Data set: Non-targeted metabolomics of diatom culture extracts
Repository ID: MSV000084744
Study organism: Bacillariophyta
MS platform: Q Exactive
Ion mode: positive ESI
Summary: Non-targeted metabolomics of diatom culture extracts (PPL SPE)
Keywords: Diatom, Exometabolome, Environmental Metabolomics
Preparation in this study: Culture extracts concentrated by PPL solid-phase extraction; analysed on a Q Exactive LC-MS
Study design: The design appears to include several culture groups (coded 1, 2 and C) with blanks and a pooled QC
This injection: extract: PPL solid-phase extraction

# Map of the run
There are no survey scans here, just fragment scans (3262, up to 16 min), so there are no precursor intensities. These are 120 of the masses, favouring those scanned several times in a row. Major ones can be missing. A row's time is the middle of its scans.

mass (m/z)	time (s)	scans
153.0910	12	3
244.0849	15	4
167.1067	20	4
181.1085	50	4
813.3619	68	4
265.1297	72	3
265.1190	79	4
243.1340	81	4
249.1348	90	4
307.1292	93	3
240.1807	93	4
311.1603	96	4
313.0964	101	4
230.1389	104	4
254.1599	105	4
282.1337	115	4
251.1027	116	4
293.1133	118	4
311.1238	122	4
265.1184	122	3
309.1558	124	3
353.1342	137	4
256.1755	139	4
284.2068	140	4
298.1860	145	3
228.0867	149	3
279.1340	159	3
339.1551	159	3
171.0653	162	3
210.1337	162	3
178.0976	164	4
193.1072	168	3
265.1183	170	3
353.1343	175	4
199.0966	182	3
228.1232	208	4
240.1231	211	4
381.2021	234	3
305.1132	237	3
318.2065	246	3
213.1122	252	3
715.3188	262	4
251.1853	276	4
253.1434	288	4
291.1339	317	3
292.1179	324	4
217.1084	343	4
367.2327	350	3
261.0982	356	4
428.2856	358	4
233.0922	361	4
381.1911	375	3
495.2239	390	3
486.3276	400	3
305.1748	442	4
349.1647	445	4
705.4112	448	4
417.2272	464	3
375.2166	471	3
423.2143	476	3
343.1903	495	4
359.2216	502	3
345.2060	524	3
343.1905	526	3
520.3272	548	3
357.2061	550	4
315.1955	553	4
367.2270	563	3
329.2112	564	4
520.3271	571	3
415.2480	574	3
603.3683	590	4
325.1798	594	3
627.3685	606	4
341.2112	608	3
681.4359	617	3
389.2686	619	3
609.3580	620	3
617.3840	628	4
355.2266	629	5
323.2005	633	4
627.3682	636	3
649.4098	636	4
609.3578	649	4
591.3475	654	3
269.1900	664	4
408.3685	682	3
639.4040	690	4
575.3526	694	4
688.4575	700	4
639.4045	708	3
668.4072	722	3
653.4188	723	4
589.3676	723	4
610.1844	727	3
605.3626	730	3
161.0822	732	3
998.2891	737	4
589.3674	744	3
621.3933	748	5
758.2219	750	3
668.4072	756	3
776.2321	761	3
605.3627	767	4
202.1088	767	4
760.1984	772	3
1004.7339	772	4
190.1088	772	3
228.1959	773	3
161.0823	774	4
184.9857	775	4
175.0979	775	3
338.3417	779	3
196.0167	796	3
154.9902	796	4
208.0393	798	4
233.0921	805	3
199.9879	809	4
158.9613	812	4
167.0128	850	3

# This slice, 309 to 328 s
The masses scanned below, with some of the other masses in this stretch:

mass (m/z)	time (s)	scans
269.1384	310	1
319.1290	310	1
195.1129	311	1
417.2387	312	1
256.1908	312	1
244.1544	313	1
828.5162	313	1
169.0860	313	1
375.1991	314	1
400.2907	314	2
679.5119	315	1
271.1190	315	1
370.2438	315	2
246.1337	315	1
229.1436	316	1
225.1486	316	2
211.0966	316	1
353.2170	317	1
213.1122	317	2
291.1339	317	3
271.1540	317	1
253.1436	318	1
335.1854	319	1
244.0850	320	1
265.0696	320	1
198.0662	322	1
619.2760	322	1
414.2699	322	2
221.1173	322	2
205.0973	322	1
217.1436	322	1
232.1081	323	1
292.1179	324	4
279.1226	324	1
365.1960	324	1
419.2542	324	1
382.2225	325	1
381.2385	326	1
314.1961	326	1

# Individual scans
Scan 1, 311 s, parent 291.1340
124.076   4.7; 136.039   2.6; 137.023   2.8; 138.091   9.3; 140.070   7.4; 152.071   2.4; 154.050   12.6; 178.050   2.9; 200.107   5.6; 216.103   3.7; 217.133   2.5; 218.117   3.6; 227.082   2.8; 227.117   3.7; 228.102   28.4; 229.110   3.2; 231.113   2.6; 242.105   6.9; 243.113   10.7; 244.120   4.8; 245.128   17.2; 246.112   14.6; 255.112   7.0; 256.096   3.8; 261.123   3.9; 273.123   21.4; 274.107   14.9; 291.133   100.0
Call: Likely formula C15H18N2O4 ([M+H]+, ion C15H19N2O4+).
Assigned peaks:
- m/z 124.076 C7H10NO+
- m/z 136.039 C7H6NO2+
- m/z 137.023 C7H5O3+
- m/z 138.091 C8H12NO+
- m/z 140.070 C7H10NO2+
- m/z 152.071 C8H10NO2+
- m/z 154.050 C7H8NO3+
- m/z 178.050 C9H8NO3+
- m/z 200.107 C13H14NO+ (loss of C2H5NO3)
- m/z 216.103 C13H14NO2+ (loss of C2H5NO2)
- m/z 217.133 C13H17N2O+ (loss of C2H2O3)
- m/z 218.117 C13H16NO2+ (loss of C2H3NO2)
- m/z 227.082 C13H11N2O2+
- m/z 227.117 C14H15N2O+ (loss of CH2O2 + H2O)
- m/z 228.102 C14H14NO2+ (loss of CH5NO2)
- m/z 229.110 C14H15NO2+•
- m/z 231.113 C13H15N2O2+ (loss of C2H4O2)
- m/z 242.105 C14H14N2O2+•
- m/z 243.113 C14H15N2O2+ (loss of CH4O2)
- m/z 245.128 C14H17N2O2+ (loss of CH2O2)
- m/z 246.112 C14H16NO3+ (loss of CH3NO)
- m/z 255.112 C15H15N2O2+ (loss of 2 H2O)
- m/z 256.096 C15H14NO3+ (loss of H2O + NH3)
- m/z 261.123 C14H17N2O3+ (loss of CH2O)
- m/z 273.123 C15H17N2O3+ (loss of H2O)
- m/z 274.107 C15H16NO4+ (loss of NH3)
- m/z 291.133 C15H19N2O4+ precursor

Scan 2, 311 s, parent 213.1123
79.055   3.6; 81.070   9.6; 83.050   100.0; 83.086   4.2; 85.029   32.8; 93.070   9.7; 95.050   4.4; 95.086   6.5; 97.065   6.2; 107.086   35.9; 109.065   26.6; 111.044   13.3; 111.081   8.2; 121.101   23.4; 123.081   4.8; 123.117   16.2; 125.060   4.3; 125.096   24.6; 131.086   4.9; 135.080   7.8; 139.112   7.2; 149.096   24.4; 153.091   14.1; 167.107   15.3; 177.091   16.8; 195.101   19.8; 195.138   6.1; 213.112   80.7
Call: Likely formula C11H16O4 ([M+H]+, ion C11H17O4+).
Assigned peaks:
- m/z 81.070 C6H9+
- m/z 83.050 C5H7O+
- m/z 83.086 C6H11+
- m/z 85.029 C4H5O2+
- m/z 93.070 C7H9+
- m/z 95.050 C6H7O+
- m/z 95.086 C7H11+
- m/z 97.065 C6H9O+
- m/z 107.086 C8H11+
- m/z 109.065 C7H9O+
- m/z 111.044 C6H7O2+
- m/z 111.081 C7H11O+
- m/z 123.117 C9H15+ (loss of C2H2O4)
- m/z 125.060 C7H9O2+ (loss of C4H8O2)
- m/z 125.096 C8H13O+ (loss of C3H4O3)
- m/z 131.086 C10H11+
- m/z 139.112 C9H15O+ (loss of C2H2O3)
- m/z 153.091 C9H13O2+ (loss of C2H4O2)
- m/z 167.107 C10H15O2+ (loss of CH2O2)
- m/z 177.091 C11H13O2+ (loss of 2 H2O)
- m/z 195.101 C11H15O3+ (loss of H2O)
- m/z 213.112 C11H17O4+ precursor

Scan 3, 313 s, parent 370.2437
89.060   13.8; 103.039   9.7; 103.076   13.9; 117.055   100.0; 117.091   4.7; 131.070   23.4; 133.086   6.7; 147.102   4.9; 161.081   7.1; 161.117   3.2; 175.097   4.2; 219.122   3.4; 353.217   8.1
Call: Likely formula C16H32O8 ([M+NH4]+, ion C16H36NO8+). Likely class: Carboxylic acids and derivatives.
Assigned peaks:
- m/z 89.060 C4H9O2+
- m/z 103.039 C4H7O3+
- m/z 103.076 C5H11O2+
- m/z 117.055 C5H9O3+
- m/z 117.091 C6H13O2+
- m/z 131.070 C6H11O3+
- m/z 147.102 C7H15O3+
- m/z 161.081 C7H13O4+
- m/z 175.097 C8H15O4+
- m/z 353.217 C16H33O8+ (loss of NH3)

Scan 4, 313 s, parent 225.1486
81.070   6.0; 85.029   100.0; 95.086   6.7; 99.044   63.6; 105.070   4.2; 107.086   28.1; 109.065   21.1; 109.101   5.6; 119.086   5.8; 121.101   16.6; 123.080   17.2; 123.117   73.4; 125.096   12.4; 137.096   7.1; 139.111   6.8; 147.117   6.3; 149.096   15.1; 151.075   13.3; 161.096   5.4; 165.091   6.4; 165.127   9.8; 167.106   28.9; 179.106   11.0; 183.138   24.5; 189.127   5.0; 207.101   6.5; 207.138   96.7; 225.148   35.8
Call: The ion is C13H21O3+.
Assigned peaks:
- m/z 81.070 C6H9+
- m/z 85.029 C4H5O2+
- m/z 95.086 C7H11+
- m/z 99.044 C5H7O2+
- m/z 105.070 C8H9+
- m/z 107.086 C8H11+
- m/z 109.065 C7H9O+
- m/z 109.101 C8H13+
- m/z 119.086 C9H11+
- m/z 123.117 C9H15+
- m/z 125.096 C8H13O+
- m/z 137.096 C9H13O+ (loss of C4H8O2)
- m/z 139.111 C9H15O+ (loss of C4H6O2)
- m/z 147.117 C11H15+ (loss of C2H6O3)
- m/z 151.075 C9H11O2+ (loss of C4H10O)
- m/z 161.096 C11H13O+
- m/z 165.091 C10H13O2+ (loss of C3H8O)
- m/z 165.127 C11H17O+ (loss of C2H4O2)
- m/z 167.106 C10H15O2+ (loss of C3H6O)
- m/z 179.106 C11H15O2+ (loss of C2H6O)
- m/z 183.138 C11H19O2+ (loss of C2H2O)
- m/z 189.127 C13H17O+ (loss of 2 H2O)
- m/z 207.138 C13H19O2+ (loss of H2O)
- m/z 225.148 C13H21O3+ precursor

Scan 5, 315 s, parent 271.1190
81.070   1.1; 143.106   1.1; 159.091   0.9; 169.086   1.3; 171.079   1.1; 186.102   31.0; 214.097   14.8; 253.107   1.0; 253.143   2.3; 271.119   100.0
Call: Likely formula C14H14N4O2 ([M+H]+, ion C14H15N4O2+). Likely class: Pteridines and derivatives.
Assigned peaks:
- m/z 186.102 C11H12N3+ (loss of C3H3NO2)
- m/z 214.097 C12H12N3O+ (loss of C2H3NO)
- m/z 271.119 C14H15N4O2+ precursor
Chance of each structure for C14H14N4O2 [M+H]+:
- 0.24 3,7,8,10-tetramethylbenzo[g]pteridine-2,4-dione, Cc1cc2nc3c(=O)n(C)c(=O)nc-3n(C)c2cc1C
- 0.04 1,3,7,8-tetramethylbenzo[g]pteridine-2,4-dione, Cc1cc2nc3c(=O)n(C)c(=O)n(C)c3nc2cc1C
- 0.72 not listed

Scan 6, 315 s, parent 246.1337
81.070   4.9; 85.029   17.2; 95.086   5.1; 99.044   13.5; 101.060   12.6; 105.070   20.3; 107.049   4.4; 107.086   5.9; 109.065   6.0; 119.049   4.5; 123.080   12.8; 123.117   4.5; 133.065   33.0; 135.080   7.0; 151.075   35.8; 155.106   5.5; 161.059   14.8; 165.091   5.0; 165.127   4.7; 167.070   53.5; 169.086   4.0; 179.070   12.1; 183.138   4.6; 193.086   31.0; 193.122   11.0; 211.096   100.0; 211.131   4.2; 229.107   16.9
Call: Likely formula C11H16O5 ([M+NH4]+, ion C11H20NO5+).
Assigned peaks:
- m/z 81.070 C6H9+
- m/z 85.029 C4H5O2+
- m/z 95.086 C7H11+
- m/z 99.044 C5H7O2+
- m/z 101.060 C5H9O2+
- m/z 105.070 C8H9+
- m/z 107.049 C7H7O+
- m/z 107.086 C8H11+
- m/z 109.065 C7H9O+
- m/z 119.049 C8H7O+
- m/z 123.117 C9H15+
- m/z 133.065 C9H9O+
- m/z 151.075 C9H11O2+
- m/z 155.106 C9H15O2+ (loss of C2H5NO3)
- m/z 161.059 C10H9O2+
- m/z 165.091 C10H13O2+
- m/z 167.070 C9H11O3+
- m/z 179.070 C10H11O3+
- m/z 193.086 C11H13O3+ (loss of 2 H2O + NH3)
- m/z 211.096 C11H15O4+ (loss of H2O + NH3)
- m/z 229.107 C11H17O5+ (loss of NH3)

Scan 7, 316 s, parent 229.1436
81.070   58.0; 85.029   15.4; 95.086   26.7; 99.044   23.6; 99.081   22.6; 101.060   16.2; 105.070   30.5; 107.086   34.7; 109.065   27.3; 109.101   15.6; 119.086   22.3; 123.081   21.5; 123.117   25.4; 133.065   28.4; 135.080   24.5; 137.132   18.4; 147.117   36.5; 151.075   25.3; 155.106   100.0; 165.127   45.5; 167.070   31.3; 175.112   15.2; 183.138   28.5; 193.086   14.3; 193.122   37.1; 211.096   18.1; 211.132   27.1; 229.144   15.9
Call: Likely formula C12H20O4 ([M+H]+, ion C12H21O4+).
Assigned peaks:
- m/z 81.070 C6H9+
- m/z 85.029 C4H5O2+
- m/z 95.086 C7H11+
- m/z 99.044 C5H7O2+
- m/z 99.081 C6H11O+
- m/z 101.060 C5H9O2+
- m/z 105.070 C8H9+
- m/z 107.086 C8H11+
- m/z 109.065 C7H9O+
- m/z 109.101 C8H13+
- m/z 119.086 C9H11+
- m/z 123.117 C9H15+
- m/z 133.065 C9H9O+
- m/z 137.132 C10H17+ (loss of C2H4O4)
- m/z 147.117 C11H15+
- m/z 151.075 C9H11O2+
- m/z 155.106 C9H15O2+ (loss of C3H6O2)
- m/z 165.127 C11H17O+ (loss of CH2O2 + H2O)
- m/z 167.070 C9H11O3+
- m/z 175.112 C12H15O+ (loss of 3 H2O)
- m/z 183.138 C11H19O2+ (loss of CH2O2)
- m/z 193.122 C12H17O2+ (loss of 2 H2O)
- m/z 211.132 C12H19O3+ (loss of H2O)
- m/z 229.144 C12H21O4+ precursor

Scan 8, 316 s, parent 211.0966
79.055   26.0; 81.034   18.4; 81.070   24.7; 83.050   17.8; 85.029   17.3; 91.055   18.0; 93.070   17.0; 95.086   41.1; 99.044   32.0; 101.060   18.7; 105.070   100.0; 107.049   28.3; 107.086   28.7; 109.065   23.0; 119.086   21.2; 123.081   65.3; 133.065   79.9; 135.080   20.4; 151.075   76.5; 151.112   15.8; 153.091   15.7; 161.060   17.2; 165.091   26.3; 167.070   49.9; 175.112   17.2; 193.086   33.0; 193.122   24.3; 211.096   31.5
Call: Elutes with scan 6, and the two masses fit one molecule, C11H16O5, as [M+NH4]+ there and [M+H-H2O]+ here. That would make the ion C11H15O4+.
Assigned peaks:
- m/z 79.055 C6H7+
- m/z 81.034 C5H5O+
- m/z 81.070 C6H9+
- m/z 83.050 C5H7O+
- m/z 85.029 C4H5O2+
- m/z 91.055 C7H7+
- m/z 93.070 C7H9+
- m/z 95.086 C7H11+
- m/z 99.044 C5H7O2+
- m/z 101.060 C5H9O2+
- m/z 105.070 C8H9+
- m/z 107.049 C7H7O+
- m/z 107.086 C8H11+
- m/z 109.065 C7H9O+
- m/z 119.086 C9H11+ (loss of C2H4O4)
- m/z 133.065 C9H9O+ (loss of C2H6O3)
- m/z 151.075 C9H11O2+ (loss of C2H4O2)
- m/z 153.091 C9H13O2+ (loss of C2H2O2)
- m/z 161.060 C10H9O2+
- m/z 165.091 C10H13O2+ (loss of CH2O2)
- m/z 167.070 C9H11O3+ (loss of C2H4O)
- m/z 193.086 C11H13O3+ (loss of H2O)
- m/z 211.096 C11H15O4+ precursor

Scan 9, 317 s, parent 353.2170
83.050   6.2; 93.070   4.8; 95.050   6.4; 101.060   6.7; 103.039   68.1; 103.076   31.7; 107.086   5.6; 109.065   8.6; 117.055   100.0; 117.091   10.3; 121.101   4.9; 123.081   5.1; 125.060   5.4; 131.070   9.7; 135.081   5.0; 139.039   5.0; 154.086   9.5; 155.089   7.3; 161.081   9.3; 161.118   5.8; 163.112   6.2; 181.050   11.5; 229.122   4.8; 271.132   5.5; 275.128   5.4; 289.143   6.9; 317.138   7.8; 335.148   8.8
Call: Elutes with scan 3, and the two masses fit one molecule, C16H32O8, as [M+NH4]+ there and [M+H]+ here. So this ion is probably C16H33O8+.
Assigned peaks:
- m/z 83.050 C5H7O+
- m/z 93.070 C7H9+
- m/z 95.050 C6H7O+
- m/z 101.060 C5H9O2+
- m/z 103.039 C4H7O3+
- m/z 103.076 C5H11O2+
- m/z 107.086 C8H11+
- m/z 109.065 C7H9O+
- m/z 117.055 C5H9O3+
- m/z 117.091 C6H13O2+
- m/z 125.060 C7H9O2+
- m/z 131.070 C6H11O3+
- m/z 139.039 C7H7O3+
- m/z 161.081 C7H13O4+
- m/z 161.118 C8H17O3+
- m/z 163.112 C11H15O+
- m/z 181.050 C9H9O4+

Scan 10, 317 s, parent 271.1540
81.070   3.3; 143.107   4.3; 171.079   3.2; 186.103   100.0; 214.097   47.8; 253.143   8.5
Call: The ion is C14H23O5+. Another ion of the same compound would help confirm this.

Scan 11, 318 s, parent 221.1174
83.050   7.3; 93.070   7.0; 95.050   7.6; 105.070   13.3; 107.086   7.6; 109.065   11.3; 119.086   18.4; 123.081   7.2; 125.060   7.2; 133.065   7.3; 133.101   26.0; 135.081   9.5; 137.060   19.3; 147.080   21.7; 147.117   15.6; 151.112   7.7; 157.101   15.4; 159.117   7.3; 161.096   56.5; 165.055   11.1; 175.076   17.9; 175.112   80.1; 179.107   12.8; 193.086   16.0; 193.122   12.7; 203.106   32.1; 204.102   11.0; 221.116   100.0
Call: The ion is C13H17O3+.
Assigned peaks:
- m/z 83.050 C5H7O+
- m/z 93.070 C7H9+
- m/z 95.050 C6H7O+
- m/z 105.070 C8H9+
- m/z 107.086 C8H11+
- m/z 109.065 C7H9O+
- m/z 119.086 C9H11+
- m/z 125.060 C7H9O2+ (loss of C6H8O)
- m/z 133.065 C9H9O+ (loss of C4H8O2)
- m/z 137.060 C8H9O2+ (loss of C5H8O)
- m/z 147.080 C10H11O+ (loss of C3H6O2)
- m/z 147.117 C11H15+ (loss of C2H2O3)
- m/z 151.112 C10H15O+ (loss of C3H2O2)
- m/z 157.101 C12H13+ (loss of CH2O2 + H2O)
- m/z 159.117 C12H15+ (loss of CH2O3)
- m/z 161.096 C11H13O+ (loss of C2H4O2)
- m/z 165.055 C9H9O3+ (loss of C4H8)
- m/z 175.076 C11H11O2+ (loss of C2H6O)
- m/z 175.112 C12H15O+ (loss of CH2O2)
- m/z 179.107 C11H15O2+ (loss of C2H2O)
- m/z 193.086 C11H13O3+ (loss of C2H4)
- m/z 193.122 C12H17O2+ (loss of CO)
- m/z 221.116 C13H17O3+ precursor

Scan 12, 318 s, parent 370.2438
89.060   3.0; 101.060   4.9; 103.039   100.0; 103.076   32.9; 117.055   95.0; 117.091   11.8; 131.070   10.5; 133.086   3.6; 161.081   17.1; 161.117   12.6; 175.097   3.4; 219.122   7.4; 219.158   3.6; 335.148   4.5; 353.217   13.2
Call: Likely formula C16H32O8 ([M+NH4]+, ion C16H36NO8+). Likely class: Carboxylic acids and derivatives.
Assigned peaks:
- m/z 101.060 C5H9O2+
- m/z 103.039 C4H7O3+
- m/z 103.076 C5H11O2+
- m/z 117.055 C5H9O3+
- m/z 117.091 C6H13O2+
- m/z 131.070 C6H11O3+
- m/z 161.081 C7H13O4+
- m/z 161.117 C8H17O3+
- m/z 353.217 C16H33O8+ (loss of NH3)

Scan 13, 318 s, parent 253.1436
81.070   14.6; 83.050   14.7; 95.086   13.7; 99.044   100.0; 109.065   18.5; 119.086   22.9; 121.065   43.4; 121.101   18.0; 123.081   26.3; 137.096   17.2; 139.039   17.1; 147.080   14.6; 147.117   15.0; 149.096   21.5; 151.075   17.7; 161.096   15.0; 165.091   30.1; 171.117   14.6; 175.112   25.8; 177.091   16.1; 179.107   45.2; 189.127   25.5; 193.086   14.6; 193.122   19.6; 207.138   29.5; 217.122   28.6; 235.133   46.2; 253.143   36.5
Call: Likely formula C14H20O4 ([M+H]+, ion C14H21O4+).
Assigned peaks:
- m/z 81.070 C6H9+
- m/z 83.050 C5H7O+
- m/z 95.086 C7H11+
- m/z 99.044 C5H7O2+
- m/z 109.065 C7H9O+
- m/z 119.086 C9H11+
- m/z 121.065 C8H9O+
- m/z 137.096 C9H13O+
- m/z 139.039 C7H7O3+
- m/z 147.080 C10H11O+
- m/z 147.117 C11H15+
- m/z 151.075 C9H11O2+
- m/z 161.096 C11H13O+ (loss of C3H8O3)
- m/z 165.091 C10H13O2+ (loss of C4H8O2)
- m/z 171.117 C13H15+
- m/z 175.112 C12H15O+ (loss of C2H6O3)
- m/z 177.091 C11H13O2+ (loss of C3H8O2)
- m/z 179.107 C11H15O2+ (loss of C3H6O2)
- m/z 189.127 C13H17O+ (loss of CH2O2 + H2O)
- m/z 193.086 C11H13O3+ (loss of C3H8O)
- m/z 193.122 C12H17O2+ (loss of C2H4O2)
- m/z 207.138 C13H19O2+ (loss of CH2O2)
- m/z 217.122 C14H17O2+ (loss of 2 H2O)
- m/z 235.133 C14H19O3+ (loss of H2O)
- m/z 253.143 C14H21O4+ precursor

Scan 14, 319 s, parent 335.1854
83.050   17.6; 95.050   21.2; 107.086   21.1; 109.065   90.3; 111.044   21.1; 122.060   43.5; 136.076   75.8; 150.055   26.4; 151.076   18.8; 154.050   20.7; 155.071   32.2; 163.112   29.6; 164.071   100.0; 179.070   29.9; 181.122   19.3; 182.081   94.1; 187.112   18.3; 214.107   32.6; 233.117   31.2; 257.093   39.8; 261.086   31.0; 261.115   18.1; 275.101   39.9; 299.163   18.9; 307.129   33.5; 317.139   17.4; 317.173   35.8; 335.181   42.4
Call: Tentative composition C19H27O5+.

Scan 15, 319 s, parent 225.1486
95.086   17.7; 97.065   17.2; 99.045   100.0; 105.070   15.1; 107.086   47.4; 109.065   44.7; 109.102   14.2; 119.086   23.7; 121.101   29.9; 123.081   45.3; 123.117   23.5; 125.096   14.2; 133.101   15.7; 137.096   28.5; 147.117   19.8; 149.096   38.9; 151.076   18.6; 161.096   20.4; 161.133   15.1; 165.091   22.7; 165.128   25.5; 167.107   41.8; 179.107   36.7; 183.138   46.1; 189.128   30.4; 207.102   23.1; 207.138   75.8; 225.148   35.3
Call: Likely formula C13H20O3 ([M+H]+, ion C13H21O3+).
Assigned peaks:
- m/z 95.086 C7H11+
- m/z 97.065 C6H9O+
- m/z 99.045 C5H7O2+
- m/z 105.070 C8H9+
- m/z 107.086 C8H11+
- m/z 109.065 C7H9O+
- m/z 109.102 C8H13+
- m/z 119.086 C9H11+
- m/z 123.117 C9H15+
- m/z 125.096 C8H13O+
- m/z 137.096 C9H13O+ (loss of C4H8O2)
- m/z 147.117 C11H15+ (loss of C2H6O3)
- m/z 151.076 C9H11O2+ (loss of C4H10O)
- m/z 161.096 C11H13O+
- m/z 161.133 C12H17+ (loss of CH2O2 + H2O)
- m/z 165.091 C10H13O2+ (loss of C3H8O)
- m/z 165.128 C11H17O+ (loss of C2H4O2)
- m/z 167.107 C10H15O2+ (loss of C3H6O)
- m/z 179.107 C11H15O2+ (loss of C2H6O)
- m/z 183.138 C11H19O2+ (loss of C2H2O)
- m/z 189.128 C13H17O+ (loss of 2 H2O)
- m/z 207.138 C13H19O2+ (loss of H2O)
- m/z 225.148 C13H21O3+ precursor

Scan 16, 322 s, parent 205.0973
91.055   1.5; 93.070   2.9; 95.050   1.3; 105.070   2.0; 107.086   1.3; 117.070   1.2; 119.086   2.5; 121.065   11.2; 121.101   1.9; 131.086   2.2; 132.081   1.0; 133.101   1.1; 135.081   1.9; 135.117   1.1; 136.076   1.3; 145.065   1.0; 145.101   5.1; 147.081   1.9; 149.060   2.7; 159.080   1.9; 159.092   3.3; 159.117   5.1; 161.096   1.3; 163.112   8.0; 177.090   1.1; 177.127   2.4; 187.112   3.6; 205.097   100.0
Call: The ion is C11H13N2O2+. Possibly formed in the source.
Assigned peaks:
- m/z 91.055 C7H7+
- m/z 93.070 C7H9+
- m/z 95.050 C6H7O+
- m/z 105.070 C8H9+
- m/z 107.086 C8H11+ (loss of C3H2N2O2)
- m/z 117.070 C9H9+ (loss of C2H4N2O2)
- m/z 119.086 C9H11+ (loss of C2H2N2O2)
- m/z 121.065 C8H9O+ (loss of C3H4N2O)
- m/z 131.086 C10H11+ (loss of CH2N2O2)
- m/z 132.081 C9H10N+ (loss of C2H3NO2)
- m/z 136.076 C8H10NO+ (loss of C3H3NO)
- m/z 145.065 C10H9O+ (loss of CH4N2O)
- m/z 147.081 C10H11O+ (loss of CH2N2O)
- m/z 149.060 C9H9O2+ (loss of C2H4N2)
- m/z 159.092 C10H11N2+ (loss of CH2O2)
- m/z 205.097 C11H13N2O2+ precursor

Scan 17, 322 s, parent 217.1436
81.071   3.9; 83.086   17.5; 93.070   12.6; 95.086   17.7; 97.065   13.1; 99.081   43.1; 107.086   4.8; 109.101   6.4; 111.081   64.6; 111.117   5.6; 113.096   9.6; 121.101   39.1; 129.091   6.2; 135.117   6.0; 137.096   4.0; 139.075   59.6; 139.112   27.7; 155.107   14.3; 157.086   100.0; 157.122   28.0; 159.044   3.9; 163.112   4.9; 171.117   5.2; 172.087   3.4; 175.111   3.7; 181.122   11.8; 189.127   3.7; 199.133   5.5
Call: Likely formula C11H20O4 ([M+H]+, ion C11H21O4+).
Assigned peaks:
- m/z 83.086 C6H11+
- m/z 93.070 C7H9+
- m/z 95.086 C7H11+
- m/z 97.065 C6H9O+
- m/z 99.081 C6H11O+
- m/z 107.086 C8H11+
- m/z 109.101 C8H13+
- m/z 111.081 C7H11O+
- m/z 111.117 C8H15+
- m/z 113.096 C7H13O+
- m/z 129.091 C7H13O2+ (loss of C4H8O2)
- m/z 135.117 C10H15+
- m/z 139.075 C8H11O2+
- m/z 139.112 C9H15O+ (loss of C2H6O3)
- m/z 155.107 C9H15O2+ (loss of C2H6O2)
- m/z 157.086 C8H13O3+ (loss of C3H8O)
- m/z 157.122 C9H17O2+ (loss of C2H4O2)
- m/z 163.112 C11H15O+ (loss of 3 H2O)
- m/z 181.122 C11H17O2+ (loss of 2 H2O)
- m/z 199.133 C11H19O3+ (loss of H2O)

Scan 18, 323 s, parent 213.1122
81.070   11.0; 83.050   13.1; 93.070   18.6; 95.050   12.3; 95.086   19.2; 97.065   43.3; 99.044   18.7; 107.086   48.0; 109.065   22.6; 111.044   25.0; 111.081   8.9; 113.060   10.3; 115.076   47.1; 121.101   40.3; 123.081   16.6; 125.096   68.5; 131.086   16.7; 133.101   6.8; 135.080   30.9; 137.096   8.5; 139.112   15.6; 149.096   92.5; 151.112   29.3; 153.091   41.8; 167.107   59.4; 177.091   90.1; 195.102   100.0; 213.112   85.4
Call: The ion is C11H17O4+.
Assigned peaks:
- m/z 81.070 C6H9+
- m/z 83.050 C5H7O+
- m/z 93.070 C7H9+
- m/z 95.050 C6H7O+
- m/z 95.086 C7H11+
- m/z 97.065 C6H9O+
- m/z 99.044 C5H7O2+
- m/z 107.086 C8H11+
- m/z 109.065 C7H9O+
- m/z 111.044 C6H7O2+
- m/z 111.081 C7H11O+
- m/z 113.060 C6H9O2+
- m/z 115.076 C6H11O2+ (loss of C5H6O2)
- m/z 125.096 C8H13O+ (loss of C3H4O3)
- m/z 131.086 C10H11+
- m/z 137.096 C9H13O+ (loss of C2H4O3)
- m/z 139.112 C9H15O+ (loss of C2H2O3)
- m/z 151.112 C10H15O+ (loss of CH2O3)
- m/z 153.091 C9H13O2+ (loss of C2H4O2)
- m/z 167.107 C10H15O2+ (loss of CH2O2)
- m/z 177.091 C11H13O2+ (loss of 2 H2O)
- m/z 195.102 C11H15O3+ (loss of H2O)
- m/z 213.112 C11H17O4+ precursor

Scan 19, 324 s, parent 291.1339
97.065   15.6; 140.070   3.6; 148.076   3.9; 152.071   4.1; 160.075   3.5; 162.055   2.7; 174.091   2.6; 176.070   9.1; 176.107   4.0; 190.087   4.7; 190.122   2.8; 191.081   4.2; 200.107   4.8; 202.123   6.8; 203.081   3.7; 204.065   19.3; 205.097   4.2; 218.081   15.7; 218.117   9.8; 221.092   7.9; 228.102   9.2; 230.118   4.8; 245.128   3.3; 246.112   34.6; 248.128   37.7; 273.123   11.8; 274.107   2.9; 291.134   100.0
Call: Likely formula C15H18N2O4 ([M+H]+, ion C15H19N2O4+).
Assigned peaks:
- m/z 97.065 C6H9O+
- m/z 140.070 C7H10NO2+
- m/z 148.076 C9H10NO+
- m/z 152.071 C8H10NO2+
- m/z 160.075 C10H10NO+
- m/z 162.055 C9H8NO2+
- m/z 174.091 C11H12NO+
- m/z 176.070 C10H10NO2+
- m/z 176.107 C11H14NO+
- m/z 190.087 C11H12NO2+
- m/z 190.122 C12H16NO+
- m/z 191.081 C10H11N2O2+
- m/z 200.107 C13H14NO+ (loss of C2H5NO3)
- m/z 202.123 C13H16NO+ (loss of C2H3NO3)
- m/z 203.081 C11H11N2O2+ (loss of C4H8O2)
- m/z 204.065 C11H10NO3+ (loss of C4H9NO)
- m/z 205.097 C11H13N2O2+ (loss of C4H6O2)
- m/z 218.081 C12H12NO3+ (loss of C3H7NO)
- m/z 218.117 C13H16NO2+ (loss of C2H3NO2)
- m/z 221.092 C11H13N2O3+ (loss of C4H6O)
- m/z 228.102 C14H14NO2+ (loss of CH5NO2)
- m/z 230.118 C14H16NO2+ (loss of CH3NO2)
- m/z 246.112 C14H16NO3+ (loss of CH3NO)
- m/z 248.128 C14H18NO3+ (loss of HNCO)
- m/z 273.123 C15H17N2O3+ (loss of H2O)
- m/z 274.107 C15H16NO4+ (loss of NH3)
- m/z 291.134 C15H19N2O4+ precursor

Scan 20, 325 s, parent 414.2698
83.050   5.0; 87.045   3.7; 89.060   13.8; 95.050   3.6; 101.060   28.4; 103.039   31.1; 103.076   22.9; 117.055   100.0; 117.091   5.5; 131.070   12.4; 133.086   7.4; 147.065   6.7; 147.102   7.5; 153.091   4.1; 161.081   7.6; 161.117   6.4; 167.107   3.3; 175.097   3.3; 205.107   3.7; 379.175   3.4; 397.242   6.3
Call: Likely formula C18H36O9 ([M+NH4]+, ion C18H40NO9+).
Assigned peaks:
- m/z 83.050 C5H7O+
- m/z 89.060 C4H9O2+
- m/z 101.060 C5H9O2+
- m/z 103.039 C4H7O3+
- m/z 103.076 C5H11O2+
- m/z 117.055 C5H9O3+
- m/z 117.091 C6H13O2+
- m/z 131.070 C6H11O3+
- m/z 147.065 C6H11O4+
- m/z 147.102 C7H15O3+
- m/z 153.091 C9H13O2+
- m/z 161.081 C7H13O4+
- m/z 161.117 C8H17O3+
Chance of each structure for C18H36O9 [M+NH4]+:
- 0.19 COC(=O)COCCOCCOCCOCCOCCOCCOC(C)C
- 0.08 CCOCCOCCOCCOCCOCCOCCOCCC(=O)OC
- 0.73 not listed

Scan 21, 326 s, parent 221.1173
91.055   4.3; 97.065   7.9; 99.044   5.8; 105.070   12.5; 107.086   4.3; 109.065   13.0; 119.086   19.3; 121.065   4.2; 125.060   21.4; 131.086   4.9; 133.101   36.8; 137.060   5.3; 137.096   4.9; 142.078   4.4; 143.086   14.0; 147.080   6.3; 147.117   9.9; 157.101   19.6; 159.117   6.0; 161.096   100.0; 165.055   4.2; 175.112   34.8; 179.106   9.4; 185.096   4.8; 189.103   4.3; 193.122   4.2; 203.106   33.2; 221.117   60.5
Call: The ion is C13H17O3+.
Assigned peaks:
- m/z 91.055 C7H7+
- m/z 97.065 C6H9O+
- m/z 99.044 C5H7O2+
- m/z 105.070 C8H9+
- m/z 107.086 C8H11+
- m/z 109.065 C7H9O+
- m/z 119.086 C9H11+
- m/z 121.065 C8H9O+
- m/z 125.060 C7H9O2+ (loss of C6H8O)
- m/z 131.086 C10H11+ (loss of C3H6O3)
- m/z 137.060 C8H9O2+ (loss of C5H8O)
- m/z 137.096 C9H13O+ (loss of C4H4O2)
- m/z 143.086 C11H11+ (loss of C2H6O3)
- m/z 147.080 C10H11O+ (loss of C3H6O2)
- m/z 147.117 C11H15+ (loss of C2H2O3)
- m/z 157.101 C12H13+ (loss of CH2O2 + H2O)
- m/z 159.117 C12H15+ (loss of CH2O3)
- m/z 161.096 C11H13O+ (loss of C2H4O2)
- m/z 165.055 C9H9O3+ (loss of C4H8)
- m/z 175.112 C12H15O+ (loss of CH2O2)
- m/z 179.106 C11H15O2+ (loss of C2H2O)
- m/z 185.096 C13H13O+ (loss of 2 H2O)
- m/z 193.122 C12H17O2+ (loss of CO)
- m/z 203.106 C13H15O2+ (loss of H2O)
- m/z 221.117 C13H17O3+ precursor

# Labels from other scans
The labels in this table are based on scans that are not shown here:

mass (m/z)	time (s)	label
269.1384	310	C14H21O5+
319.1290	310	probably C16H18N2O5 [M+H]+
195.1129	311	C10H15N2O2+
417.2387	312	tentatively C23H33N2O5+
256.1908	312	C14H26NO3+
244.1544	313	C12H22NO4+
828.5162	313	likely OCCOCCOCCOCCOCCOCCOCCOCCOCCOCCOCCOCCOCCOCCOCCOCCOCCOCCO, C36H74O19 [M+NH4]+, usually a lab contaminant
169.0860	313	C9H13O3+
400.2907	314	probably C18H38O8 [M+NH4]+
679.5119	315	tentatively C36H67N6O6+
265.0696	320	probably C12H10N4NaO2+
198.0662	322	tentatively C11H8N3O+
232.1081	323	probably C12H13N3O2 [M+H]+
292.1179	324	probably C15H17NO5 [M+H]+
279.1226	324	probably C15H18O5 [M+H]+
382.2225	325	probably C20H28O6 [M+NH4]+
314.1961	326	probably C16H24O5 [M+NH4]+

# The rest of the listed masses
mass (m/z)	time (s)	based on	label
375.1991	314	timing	probably [M+Na]+ of the molecule that gives 353.2170 (C16H32O8)
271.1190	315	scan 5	probably C14H14N4O2 [M+H]+
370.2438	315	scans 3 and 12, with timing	probably [M+NH4]+ of the molecule that gives 353.2170 (C16H32O8)
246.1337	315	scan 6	probably C11H16O5 [M+NH4]+
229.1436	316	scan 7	probably C12H20O4 [M+H]+
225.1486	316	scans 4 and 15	probably C13H20O3 [M+H]+
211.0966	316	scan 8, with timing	probably [M+H-H2O]+ of the molecule that gives 246.1337 (C11H16O5)
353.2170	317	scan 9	probably C16H32O8 [M+H]+
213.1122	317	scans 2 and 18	probably C11H16O4 [M+H]+
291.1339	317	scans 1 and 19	probably C15H18N2O4 [M+H]+
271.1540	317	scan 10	probably C14H23O5+
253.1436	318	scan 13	probably C14H20O4 [M+H]+
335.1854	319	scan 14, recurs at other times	tentatively C19H27O5+ (perhaps background, or a peak's tail)
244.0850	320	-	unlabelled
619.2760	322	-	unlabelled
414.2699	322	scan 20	probably C18H36O9 [M+NH4]+
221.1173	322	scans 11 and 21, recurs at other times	C13H17O3+ (perhaps background, or a peak's tail)
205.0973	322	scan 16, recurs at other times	C11H13N2O2+ (perhaps background, or a peak's tail)
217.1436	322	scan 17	probably C11H20O4 [M+H]+
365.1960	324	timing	probably [M+H]+ of the molecule that gives 382.2225 (C20H28O6)
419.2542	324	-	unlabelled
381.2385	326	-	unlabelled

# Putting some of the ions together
- At 315 s, 2 masses probably come from one molecule, C11H16O5: 246.1337 [M+NH4]+ and 211.0966 [M+H-H2O]+.
- At 317 s, 3 masses probably come from one molecule, C16H32O8: 353.2170 [M+H]+, 375.1991 [M+Na]+ and 370.2438 [M+NH4]+.
- At 325 s, 2 masses probably come from one molecule, C20H28O6: 382.2225 [M+NH4]+ and 365.1960 [M+H]+.